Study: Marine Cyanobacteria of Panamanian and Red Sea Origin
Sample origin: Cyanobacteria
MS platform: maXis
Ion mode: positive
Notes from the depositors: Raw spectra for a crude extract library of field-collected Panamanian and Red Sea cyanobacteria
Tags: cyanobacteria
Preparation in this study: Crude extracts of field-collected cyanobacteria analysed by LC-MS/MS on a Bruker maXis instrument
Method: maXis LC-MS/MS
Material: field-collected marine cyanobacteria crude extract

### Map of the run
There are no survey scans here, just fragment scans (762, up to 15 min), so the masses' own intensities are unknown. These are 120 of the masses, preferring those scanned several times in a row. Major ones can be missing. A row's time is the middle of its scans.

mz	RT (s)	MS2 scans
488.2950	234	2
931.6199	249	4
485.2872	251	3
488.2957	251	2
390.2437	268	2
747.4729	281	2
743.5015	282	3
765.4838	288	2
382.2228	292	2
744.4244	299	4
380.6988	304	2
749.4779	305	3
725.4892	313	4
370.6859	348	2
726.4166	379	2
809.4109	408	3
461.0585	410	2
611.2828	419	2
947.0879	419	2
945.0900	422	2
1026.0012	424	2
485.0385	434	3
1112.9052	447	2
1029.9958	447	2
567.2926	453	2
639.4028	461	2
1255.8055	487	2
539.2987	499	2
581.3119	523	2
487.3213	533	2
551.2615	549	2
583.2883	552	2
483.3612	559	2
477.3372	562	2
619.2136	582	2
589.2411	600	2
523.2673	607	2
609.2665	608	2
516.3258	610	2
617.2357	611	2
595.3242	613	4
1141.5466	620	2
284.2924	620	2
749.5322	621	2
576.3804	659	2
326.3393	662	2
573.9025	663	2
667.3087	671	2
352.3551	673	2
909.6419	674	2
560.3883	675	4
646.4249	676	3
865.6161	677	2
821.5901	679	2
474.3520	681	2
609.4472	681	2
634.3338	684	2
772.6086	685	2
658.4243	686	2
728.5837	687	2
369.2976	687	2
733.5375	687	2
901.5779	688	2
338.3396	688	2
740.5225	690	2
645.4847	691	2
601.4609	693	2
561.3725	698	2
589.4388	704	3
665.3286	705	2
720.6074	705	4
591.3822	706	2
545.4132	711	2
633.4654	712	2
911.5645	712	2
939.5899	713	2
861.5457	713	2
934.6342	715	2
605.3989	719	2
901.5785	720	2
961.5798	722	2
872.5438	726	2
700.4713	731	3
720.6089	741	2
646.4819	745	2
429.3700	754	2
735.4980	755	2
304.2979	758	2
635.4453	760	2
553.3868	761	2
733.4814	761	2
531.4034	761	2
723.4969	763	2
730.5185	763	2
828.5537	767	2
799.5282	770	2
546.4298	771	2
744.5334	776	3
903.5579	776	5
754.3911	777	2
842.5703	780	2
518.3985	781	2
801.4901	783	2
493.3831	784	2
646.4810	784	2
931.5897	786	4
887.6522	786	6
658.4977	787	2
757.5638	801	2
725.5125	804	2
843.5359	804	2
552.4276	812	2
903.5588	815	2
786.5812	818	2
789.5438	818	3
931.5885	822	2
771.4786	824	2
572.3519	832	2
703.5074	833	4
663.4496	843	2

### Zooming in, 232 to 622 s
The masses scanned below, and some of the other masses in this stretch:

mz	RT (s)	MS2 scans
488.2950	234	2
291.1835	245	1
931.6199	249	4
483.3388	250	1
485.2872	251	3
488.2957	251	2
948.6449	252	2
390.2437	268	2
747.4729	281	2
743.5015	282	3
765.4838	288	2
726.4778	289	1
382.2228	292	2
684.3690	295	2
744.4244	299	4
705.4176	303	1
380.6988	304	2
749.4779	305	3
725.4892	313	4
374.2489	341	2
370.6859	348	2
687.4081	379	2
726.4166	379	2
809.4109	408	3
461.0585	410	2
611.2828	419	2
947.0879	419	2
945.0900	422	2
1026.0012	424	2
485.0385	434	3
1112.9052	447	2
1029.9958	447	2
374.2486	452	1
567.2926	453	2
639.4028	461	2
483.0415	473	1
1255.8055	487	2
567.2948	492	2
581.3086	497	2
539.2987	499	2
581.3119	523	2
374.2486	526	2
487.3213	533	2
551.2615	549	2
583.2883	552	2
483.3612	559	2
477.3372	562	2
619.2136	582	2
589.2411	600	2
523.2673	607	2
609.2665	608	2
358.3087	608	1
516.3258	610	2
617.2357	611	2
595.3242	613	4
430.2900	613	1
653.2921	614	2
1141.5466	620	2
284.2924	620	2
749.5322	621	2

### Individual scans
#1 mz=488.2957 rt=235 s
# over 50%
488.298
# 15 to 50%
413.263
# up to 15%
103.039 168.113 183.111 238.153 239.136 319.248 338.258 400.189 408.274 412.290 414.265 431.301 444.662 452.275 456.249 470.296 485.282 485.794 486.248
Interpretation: [M+Na]+ of C26H43NO6; a weak lead is glycocholic acid, CC(CCC(=O)NCC(=O)O)C1CCC2C3C(O)CC4CC(O)CCC4(C)C3CC(O)C12C or something close to it. This scan alone may not settle the call. (p = 0.50).
Peak formulas, by exact mass:
- 103.039: C4H7O3+
- 319.248: C17H35O5+ (loss of C9H8NNaO)
- 412.290: C26H38NO3+
- 413.263: C24H38NaO4+ (loss of C2H5NO2)
- 488.298: C26H43NNaO6+ precursor

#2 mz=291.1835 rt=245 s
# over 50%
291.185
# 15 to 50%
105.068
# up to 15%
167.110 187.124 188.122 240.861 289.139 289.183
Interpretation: [M+Na]+ of C18H24N2, probably N,N'-bis(1-phenylethyl)ethane-1,2-diamine, CC(NCCNC(C)c1ccccc1)c1ccccc1. (p = 0.70).
Possible structures for C18H24N2 [M+Na]+ (probability):
- N,N'-bis(1-phenylethyl)ethane-1,2-diamine, CC(NCCNC(C)c1ccccc1)c1ccccc1: 0.70
- other: 0.30
Peak formulas, by exact mass:
- 187.124: C12H15N2+ (loss of C6H9Na)

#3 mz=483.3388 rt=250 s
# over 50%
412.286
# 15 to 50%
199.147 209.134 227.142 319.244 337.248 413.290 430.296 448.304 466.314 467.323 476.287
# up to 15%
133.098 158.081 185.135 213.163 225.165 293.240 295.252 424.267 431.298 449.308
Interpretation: [M+NH4]+ of C26H43NO6: glycocholic acid, CC(CCC(=O)NCC(=O)O)C1CCC2C3C(O)CC4CC(O)CCC4(C)C3CC(O)C12C, or an isomer much like it. (p = 0.92). Class: Steroids and steroid derivatives.
Possible structures for C26H43NO6 [M+NH4]+ (probability):
- glycocholic acid, CC(CCC(=O)NCC(=O)O)C1CCC2C3C(O)CC4CC(O)CCC4(C)C3CC(O)C12C: 0.44
- CC(CCC(=O)NCC(=O)O)C1CCC2C3(O)CCC4CC(O)CCC4(C)C3CC(O)C12C: 0.07
- CC(CCC(=O)NCC(=O)O)C1CCC2C3CC(O)C4CC(O)CCC4(C)C3CC(O)C12C: 0.04
- other: 0.45
Peak formulas, by exact mass:
- 133.098: C5H13N2O2+
- 158.081: C7H12NO3+
- 199.147: C15H19+
- 209.134: C16H17+
- 213.163: C16H21+
- 225.165: C17H21+
- 227.142: C16H19O+
- 337.248: C19H33N2O3+ (loss of C7H14O3)
- 412.286: C26H38NO3+
- 424.267: C23H38NO6+ (loss of C3H9N)
- 430.296: C26H40NO4+ (loss of 2 H2O + NH3)
- 448.304: C26H42NO5+ (loss of H2O + NH3)
- 466.314: C26H44NO6+ (loss of NH3)

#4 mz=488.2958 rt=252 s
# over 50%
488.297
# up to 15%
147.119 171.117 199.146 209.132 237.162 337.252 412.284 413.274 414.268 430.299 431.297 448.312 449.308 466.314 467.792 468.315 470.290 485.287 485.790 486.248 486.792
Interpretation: Comes out with scan 3, and the two masses fit one molecule, C26H43NO6, as [M+NH4]+ there and [M+Na]+ here. The ion is then C26H43NNaO6+.
Peak formulas, by exact mass:
- 147.119: C11H15+
- 171.117: C13H15+
- 414.268: C25H36NO4+
- 430.299: C26H40NO4+
- 470.290: C26H41NNaO5+ (loss of H2O)
- 488.297: C26H43NNaO6+ precursor

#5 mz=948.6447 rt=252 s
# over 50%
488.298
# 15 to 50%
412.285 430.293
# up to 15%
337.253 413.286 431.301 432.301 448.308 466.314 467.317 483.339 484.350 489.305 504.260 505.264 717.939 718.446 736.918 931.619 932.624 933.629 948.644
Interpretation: Comes out with scan 3, and the two masses fit one molecule, C26H43NO6, as [M+NH4]+ there and [2M+NH4]+ here. [2M+NH4]+ of C26H43NO6; probably glycocholic acid, CC(CCC(=O)NCC(=O)O)C1CCC2C3C(O)CC4CC(O)CCC4(C)C3CC(O)C12C or a near isomer. This ion alone may not settle the call. (p = 0.76).
Peak formulas, by exact mass:
- 337.253: C24H33O+
- 431.301: C23H43O7+
- 448.308: C26H42NO5+
- 931.619: C52H87N2O12+ (loss of NH3)
- 932.624: C51H86N3O12+ (loss of CH4)
- 948.644: C52H90N3O12+ precursor

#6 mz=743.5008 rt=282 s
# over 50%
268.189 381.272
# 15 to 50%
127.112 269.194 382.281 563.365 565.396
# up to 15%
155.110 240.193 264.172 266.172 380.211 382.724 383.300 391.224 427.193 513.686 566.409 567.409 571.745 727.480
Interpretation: Best ion formula, uncertain: C40H67N6O7+. (p = 0.52).
Possible structures for C40H66N6O7 [M+H]+ (probability):
- Almiramide A, CC(=O)CCCCC(C)C(=O)N(C)C(C(=O)N(C)C(C(=O)NC(C(=O)N(C)C(C)C(=O)N(C)C(Cc1ccccc1)C(N)=O)C(C)C)C(C)C)C(C)C: 0.34
- other: 0.66
Peak formulas, by exact mass:
- 127.112: C8H15O+
- 266.172: C10H24N3O5+
- 563.365: C31H51N2O7+ (loss of C9H16N4)
- 727.480: C39H63N6O7+ (loss of CH4)

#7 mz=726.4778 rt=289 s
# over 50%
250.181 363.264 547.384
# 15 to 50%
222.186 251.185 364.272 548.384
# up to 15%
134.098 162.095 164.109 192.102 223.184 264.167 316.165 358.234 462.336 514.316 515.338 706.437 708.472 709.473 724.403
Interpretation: Best ion formula, uncertain: C40H64N5O7+. (p = 0.66).
Possible structures for C40H63N5O7 [M+H]+ (probability):
- C#CCCCCC(C)C(=O)N(C)C(C(=O)N(C)C(C(=O)NC(C(=O)N(C)C(C)C(=O)N(C)C(Cc1ccccc1)C(=O)O)C(C)C)C(C)C)C(C)C (in silico): 0.11
- other: 0.89
Peak formulas, by exact mass:
- 134.098: C9H12N+
- 192.102: C11H14NO2+
- 222.186: C14H24NO+
- 250.181: C15H24NO2+
- 264.167: C9H22N5O4+
- 514.316: C30H44NO6+
- 515.338: C31H47O6+
- 708.472: C40H62N5O6+ (loss of H2O)

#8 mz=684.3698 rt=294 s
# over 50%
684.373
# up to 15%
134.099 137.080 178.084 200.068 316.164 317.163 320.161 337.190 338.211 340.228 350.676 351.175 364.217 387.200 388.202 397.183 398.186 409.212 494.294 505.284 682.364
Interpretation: Best ion formula, uncertain: C37H51N5NaO6+. (p = 0.61).
Possible structures for C37H51N5O6 [M+Na]+ (probability):
- Dragomabin, C#CCCCCC(C)C(=O)N(C)C(Cc1ccccc1)C(=O)NC(C)C(=O)N(C)C(C)C(=O)N(C)C(Cc1ccc(OC)cc1)C(N)=O: 0.43
- other: 0.57

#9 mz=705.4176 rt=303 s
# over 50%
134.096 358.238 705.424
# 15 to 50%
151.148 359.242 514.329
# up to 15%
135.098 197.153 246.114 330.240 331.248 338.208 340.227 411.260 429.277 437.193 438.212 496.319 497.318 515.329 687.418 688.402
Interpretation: Best ion formula, uncertain: C40H57N4O7+. (p = 0.58).
Peak formulas, by exact mass:
- 134.096: C9H12N+
- 151.148: C11H19+
- 197.153: C12H21O2+
- 246.114: C14H16NO3+
- 437.193: C26H29O6+
- 687.418: C40H55N4O6+ (loss of H2O)
- 688.402: C40H54N3O7+ (loss of NH3)
- 705.424: C40H57N4O7+ precursor

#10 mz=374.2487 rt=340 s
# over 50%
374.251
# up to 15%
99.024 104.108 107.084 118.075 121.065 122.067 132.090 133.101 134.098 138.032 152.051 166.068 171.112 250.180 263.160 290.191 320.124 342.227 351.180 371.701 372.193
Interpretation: Likely formula C23H35NOS ([M+H]+, ion C23H36NOS+).

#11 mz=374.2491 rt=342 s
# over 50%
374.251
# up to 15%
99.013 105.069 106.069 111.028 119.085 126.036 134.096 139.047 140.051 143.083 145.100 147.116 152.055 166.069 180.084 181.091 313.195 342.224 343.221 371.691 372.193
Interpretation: Tentatively Curacin A, C=CCC(CCC(C)=CC=CCCC=CC1CSC(C2CC2C)=N1)OC (C23H35NOS, [M+H]+). (p = 0.66).
Possible structures for C23H35NOS [M+H]+ (probability):
- Curacin A, C=CCC(CCC(C)=CC=CCCC=CC1CSC(C2CC2C)=N1)OC: 0.66
- C=CCC(CCC(C)=CC=CCCC=Cc1csc(C(C)(C)C)n1)OC: 0.04
- other: 0.30
Peak formulas, by exact mass:
- 105.069: C8H9+
- 106.069: C4H12NS+
- 111.028: C6H7S+
- 119.085: C9H11+
- 126.036: C6H8NS+
- 134.096: C9H12N+
- 145.100: C11H13+
- 147.116: C11H15+
- 152.055: C8H10NS+
- 166.069: C9H12NS+
- 180.084: C10H14NS+ (loss of C13H22O)
- 313.195: C21H29S+ (loss of C2H7NO)
- 342.224: C22H32NS+ (loss of CH4O)
- 374.251: C23H36NOS+ precursor

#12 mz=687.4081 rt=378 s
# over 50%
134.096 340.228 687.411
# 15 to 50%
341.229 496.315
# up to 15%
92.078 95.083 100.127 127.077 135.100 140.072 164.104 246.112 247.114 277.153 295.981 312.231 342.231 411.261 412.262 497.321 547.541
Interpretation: Likely formula C40H54N4O6 ([M+H]+, ion C40H55N4O6+). (p = 0.85). Class: Carboxylic acids and derivatives.
Peak formulas, by exact mass:
- 134.096: C9H12N+
- 140.072: C7H10NO2+
- 164.104: C5H14N3O3+
- 246.112: C14H16NO3+
- 340.228: C22H30NO2+
- 687.411: C40H55N4O6+ precursor

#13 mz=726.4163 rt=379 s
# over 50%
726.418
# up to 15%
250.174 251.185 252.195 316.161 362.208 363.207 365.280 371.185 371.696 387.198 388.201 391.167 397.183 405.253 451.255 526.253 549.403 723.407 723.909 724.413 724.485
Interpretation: [M+Na]+ of C40H57N5O6; a weak lead is Carmabin A, C#CCCCCC(C)CC(C)C(=O)N(C)C(Cc1ccccc1)C(=O)NC(C)C(=O)N(C)C(C)C(=O)N(C)C(Cc1ccc(OC)cc1)C(N)=O or something close to it. (p = 0.51). Class: Carboxylic acids and derivatives. This ion alone may not settle the call.
Peak formulas, by exact mass:
- 250.174: C10H24N3O4+
- 726.418: C40H57N5NaO6+ precursor

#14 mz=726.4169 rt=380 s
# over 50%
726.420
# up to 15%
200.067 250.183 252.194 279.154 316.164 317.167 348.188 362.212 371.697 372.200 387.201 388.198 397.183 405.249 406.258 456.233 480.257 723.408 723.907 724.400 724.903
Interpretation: Likely formula C40H57N5O6 ([M+Na]+, ion C40H57N5NaO6+). (p = 0.84). Class: Carboxylic acids and derivatives. This ion alone may not settle the call.
Peak formulas, by exact mass:
- 250.183: C15H24NO2+
- 726.420: C40H57N5NaO6+ precursor

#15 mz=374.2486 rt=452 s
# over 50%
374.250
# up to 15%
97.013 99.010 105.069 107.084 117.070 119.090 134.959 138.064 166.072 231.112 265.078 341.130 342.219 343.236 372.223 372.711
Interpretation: Best ion formula, uncertain: C23H36NOS+.

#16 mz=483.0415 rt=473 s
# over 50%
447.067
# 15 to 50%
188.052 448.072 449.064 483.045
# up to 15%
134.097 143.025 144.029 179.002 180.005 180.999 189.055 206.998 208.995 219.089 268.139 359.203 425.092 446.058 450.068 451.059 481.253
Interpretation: Tentatively Barbamide, COC(=CC(=O)N(C)C(Cc1ccccc1)c1nccs1)CC(C)C(Cl)(Cl)Cl (C20H23Cl3N2O2S, [M+Na]+). (p = 0.61). Class: Benzene and substituted derivatives.
Possible structures for C20H23Cl3N2O2S [M+Na]+ (probability):
- Barbamide, COC(=CC(=O)N(C)C(Cc1ccccc1)c1nccs1)CC(C)C(Cl)(Cl)Cl: 0.61
- other: 0.39
Peak formulas, by exact mass:
- 134.097: C9H12N+
- 447.067: C20H22Cl2N2NaO2S+ (loss of HCl)
- 483.045: C20H23Cl3N2NaO2S+ precursor

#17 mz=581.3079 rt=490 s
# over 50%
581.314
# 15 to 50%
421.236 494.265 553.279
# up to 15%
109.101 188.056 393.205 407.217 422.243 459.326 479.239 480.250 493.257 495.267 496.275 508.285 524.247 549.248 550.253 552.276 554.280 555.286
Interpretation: Best ion formula, uncertain: C32H46NaO8+. (p = 0.57).
Peak formulas, by exact mass:
- 407.217: C24H32NaO4+ (loss of C8H14O4)
- 459.326: C30H44NaO2+ (loss of C2H2O6)
- 553.279: C30H42NaO8+ (loss of C2H4)
- 581.314: C32H46NaO8+ precursor

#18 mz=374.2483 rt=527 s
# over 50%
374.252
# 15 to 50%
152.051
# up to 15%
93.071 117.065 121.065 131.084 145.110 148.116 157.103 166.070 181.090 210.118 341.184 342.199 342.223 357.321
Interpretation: [M+H]+ of C23H35NOS, probably Curacin A, C=CCC(CCC(C)=CC=CCCC=CC1CSC(C2CC2C)=N1)OC. (p = 0.72).
Possible structures for C23H35NOS [M+H]+ (probability):
- Curacin A, C=CCC(CCC(C)=CC=CCCC=CC1CSC(C2CC2C)=N1)OC: 0.72
- other: 0.28
Peak formulas, by exact mass:
- 93.071: C7H9+
- 121.065: C8H9O+
- 131.084: C10H11+
- 148.116: C7H18NS+
- 152.051: C11H6N+
- 157.103: C12H13+
- 166.070: C9H12NS+ (*C=CC1CSC(C2CC2C)=N1)
- 342.223: C22H32NS+ (loss of CH4O)
- 374.252: C23H36NOS+ precursor

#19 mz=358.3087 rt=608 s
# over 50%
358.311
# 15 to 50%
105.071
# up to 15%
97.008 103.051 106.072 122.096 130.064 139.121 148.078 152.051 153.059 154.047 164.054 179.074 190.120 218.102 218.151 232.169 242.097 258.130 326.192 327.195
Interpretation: Likely formula C24H39NO ([M+H]+, ion C24H40NO+). (p = 0.86). Class: Fatty Acyls.
Peak formulas, by exact mass:
- 105.071: C8H9+
- 122.096: C8H12N+
- 130.064: C9H8N+
- 232.169: C15H22NO+ (loss of C9H18)
- 358.311: C24H40NO+ precursor

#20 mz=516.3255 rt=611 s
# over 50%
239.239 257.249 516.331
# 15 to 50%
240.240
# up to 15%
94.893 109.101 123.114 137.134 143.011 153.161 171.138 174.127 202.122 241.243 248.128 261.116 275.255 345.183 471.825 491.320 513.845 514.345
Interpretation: Best ion formula, uncertain: C28H47NNaO6+. This scan alone may not settle the call. (p = 0.59).
Peak formulas, by exact mass:
- 109.101: C8H13+
- 137.134: C10H17+
- 171.138: C10H19O2+
- 239.239: C16H31O+
- 257.249: C16H33O2+
- 516.331: C28H47NNaO6+ precursor

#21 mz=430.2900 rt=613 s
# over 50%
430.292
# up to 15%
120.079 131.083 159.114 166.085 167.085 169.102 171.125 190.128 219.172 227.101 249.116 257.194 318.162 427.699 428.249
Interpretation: Likely formula C24H41NO4 ([M+Na]+, ion C24H41NNaO4+). This ion alone may not settle the call. (p = 0.70).
Peak formulas, by exact mass:
- 169.102: C13H13+
- 430.292: C24H41NNaO4+ precursor

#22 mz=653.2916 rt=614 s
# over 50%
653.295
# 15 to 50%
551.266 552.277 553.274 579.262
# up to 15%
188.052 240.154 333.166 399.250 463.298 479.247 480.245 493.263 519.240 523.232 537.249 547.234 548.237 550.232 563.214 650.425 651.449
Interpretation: Likely formula C37H40N4O7 ([M+H]+, ion C37H41N4O7+). This scan alone may not settle the call. (p = 0.76).
Peak formulas, by exact mass:
- 240.154: C8H22N3O5+
- 537.249: C32H33N4O4+ (loss of C5H8O3)
- 547.234: C33H31N4O4+ (loss of C4H10O3)
- 548.237: C30H34N3O7+ (loss of C7H7N)
- 550.232: C33H32N3O5+ (loss of C4H9NO2)
- 551.266: C33H35N4O4+ (loss of C4H6O3)
- 553.274: C34H37N2O5+ (loss of C3H4N2O2)
- 563.214: C34H31N2O6+ (loss of C3H10N2O)
- 579.262: C34H35N4O5+ (loss of C3H6O2)
- 653.295: C37H41N4O7+ precursor

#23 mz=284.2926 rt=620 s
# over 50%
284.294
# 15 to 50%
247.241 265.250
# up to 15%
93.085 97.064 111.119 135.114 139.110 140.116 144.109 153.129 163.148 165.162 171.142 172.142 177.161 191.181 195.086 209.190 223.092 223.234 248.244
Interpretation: Best ion formula, uncertain: C18H38NO+. This scan alone may not settle the call.

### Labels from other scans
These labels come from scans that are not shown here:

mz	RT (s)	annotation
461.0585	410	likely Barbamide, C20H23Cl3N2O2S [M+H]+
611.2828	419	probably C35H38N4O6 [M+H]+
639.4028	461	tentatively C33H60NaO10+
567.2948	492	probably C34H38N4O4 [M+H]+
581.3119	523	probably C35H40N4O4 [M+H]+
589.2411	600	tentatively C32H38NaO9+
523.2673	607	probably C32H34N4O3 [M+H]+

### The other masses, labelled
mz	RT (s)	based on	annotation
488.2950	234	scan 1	tentatively glycocholic acid or an isomer, C26H43NO6 [M+Na]+
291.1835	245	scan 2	likely N,N'-bis(1-phenylethyl)ethane-1,2-diamine, C18H24N2 [M+Na]+
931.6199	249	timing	probably [2M+H]+ of the molecule that gives 483.3388 (glycocholic acid or an isomer)
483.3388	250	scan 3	glycocholic acid or an isomer, C26H43NO6 [M+NH4]+
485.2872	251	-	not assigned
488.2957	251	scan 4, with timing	probably [M+Na]+ of the molecule that gives 483.3388 (glycocholic acid or an isomer)
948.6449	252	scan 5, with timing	probably [2M+NH4]+ of the molecule that gives 483.3388 (glycocholic acid or an isomer)
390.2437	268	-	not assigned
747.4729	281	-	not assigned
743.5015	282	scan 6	tentatively C40H67N6O7+
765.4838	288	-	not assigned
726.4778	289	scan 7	tentatively C40H64N5O7+
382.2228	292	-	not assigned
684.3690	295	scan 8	tentatively C37H51N5NaO6+
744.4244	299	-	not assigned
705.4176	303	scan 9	tentatively C40H57N4O7+
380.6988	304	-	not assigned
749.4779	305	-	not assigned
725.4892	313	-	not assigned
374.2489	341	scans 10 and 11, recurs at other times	tentatively Curacin A, C23H35NOS [M+H]+ (perhaps background, or a peak's tail)
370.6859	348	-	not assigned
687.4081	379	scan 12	probably C40H54N4O6 [M+H]+
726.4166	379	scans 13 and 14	tentatively Carmabin A or an isomer, C40H57N5O6 [M+Na]+
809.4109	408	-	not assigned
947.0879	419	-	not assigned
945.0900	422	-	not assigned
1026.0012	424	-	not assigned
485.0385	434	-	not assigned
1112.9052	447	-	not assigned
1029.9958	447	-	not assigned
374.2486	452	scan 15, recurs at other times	tentatively C23H36NOS+ (perhaps background, or a peak's tail)
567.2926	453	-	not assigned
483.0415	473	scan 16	tentatively Barbamide, C20H23Cl3N2O2S [M+Na]+
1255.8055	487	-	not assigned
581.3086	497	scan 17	tentatively C32H46NaO8+
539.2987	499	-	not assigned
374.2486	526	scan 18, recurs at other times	likely Curacin A, C23H35NOS [M+H]+ (perhaps background, or a peak's tail)
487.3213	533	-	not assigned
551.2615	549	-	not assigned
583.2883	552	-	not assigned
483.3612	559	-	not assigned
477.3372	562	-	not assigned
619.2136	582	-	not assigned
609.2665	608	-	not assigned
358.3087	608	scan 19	probably C24H39NO [M+H]+
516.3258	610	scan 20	tentatively C28H47NNaO6+
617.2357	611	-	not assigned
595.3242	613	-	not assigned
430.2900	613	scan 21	probably C24H41NO4 [M+Na]+
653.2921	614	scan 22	probably C37H40N4O7 [M+H]+
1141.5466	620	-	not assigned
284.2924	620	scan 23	tentatively C18H38NO+
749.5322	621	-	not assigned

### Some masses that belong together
- At 250 s, 4 masses probably come from one molecule, glycocholic acid or an isomer (C26H43NO6): 483.3388 [M+NH4]+, 488.2957 [M+Na]+, 931.6199 [2M+H]+ and 948.6449 [2M+NH4]+.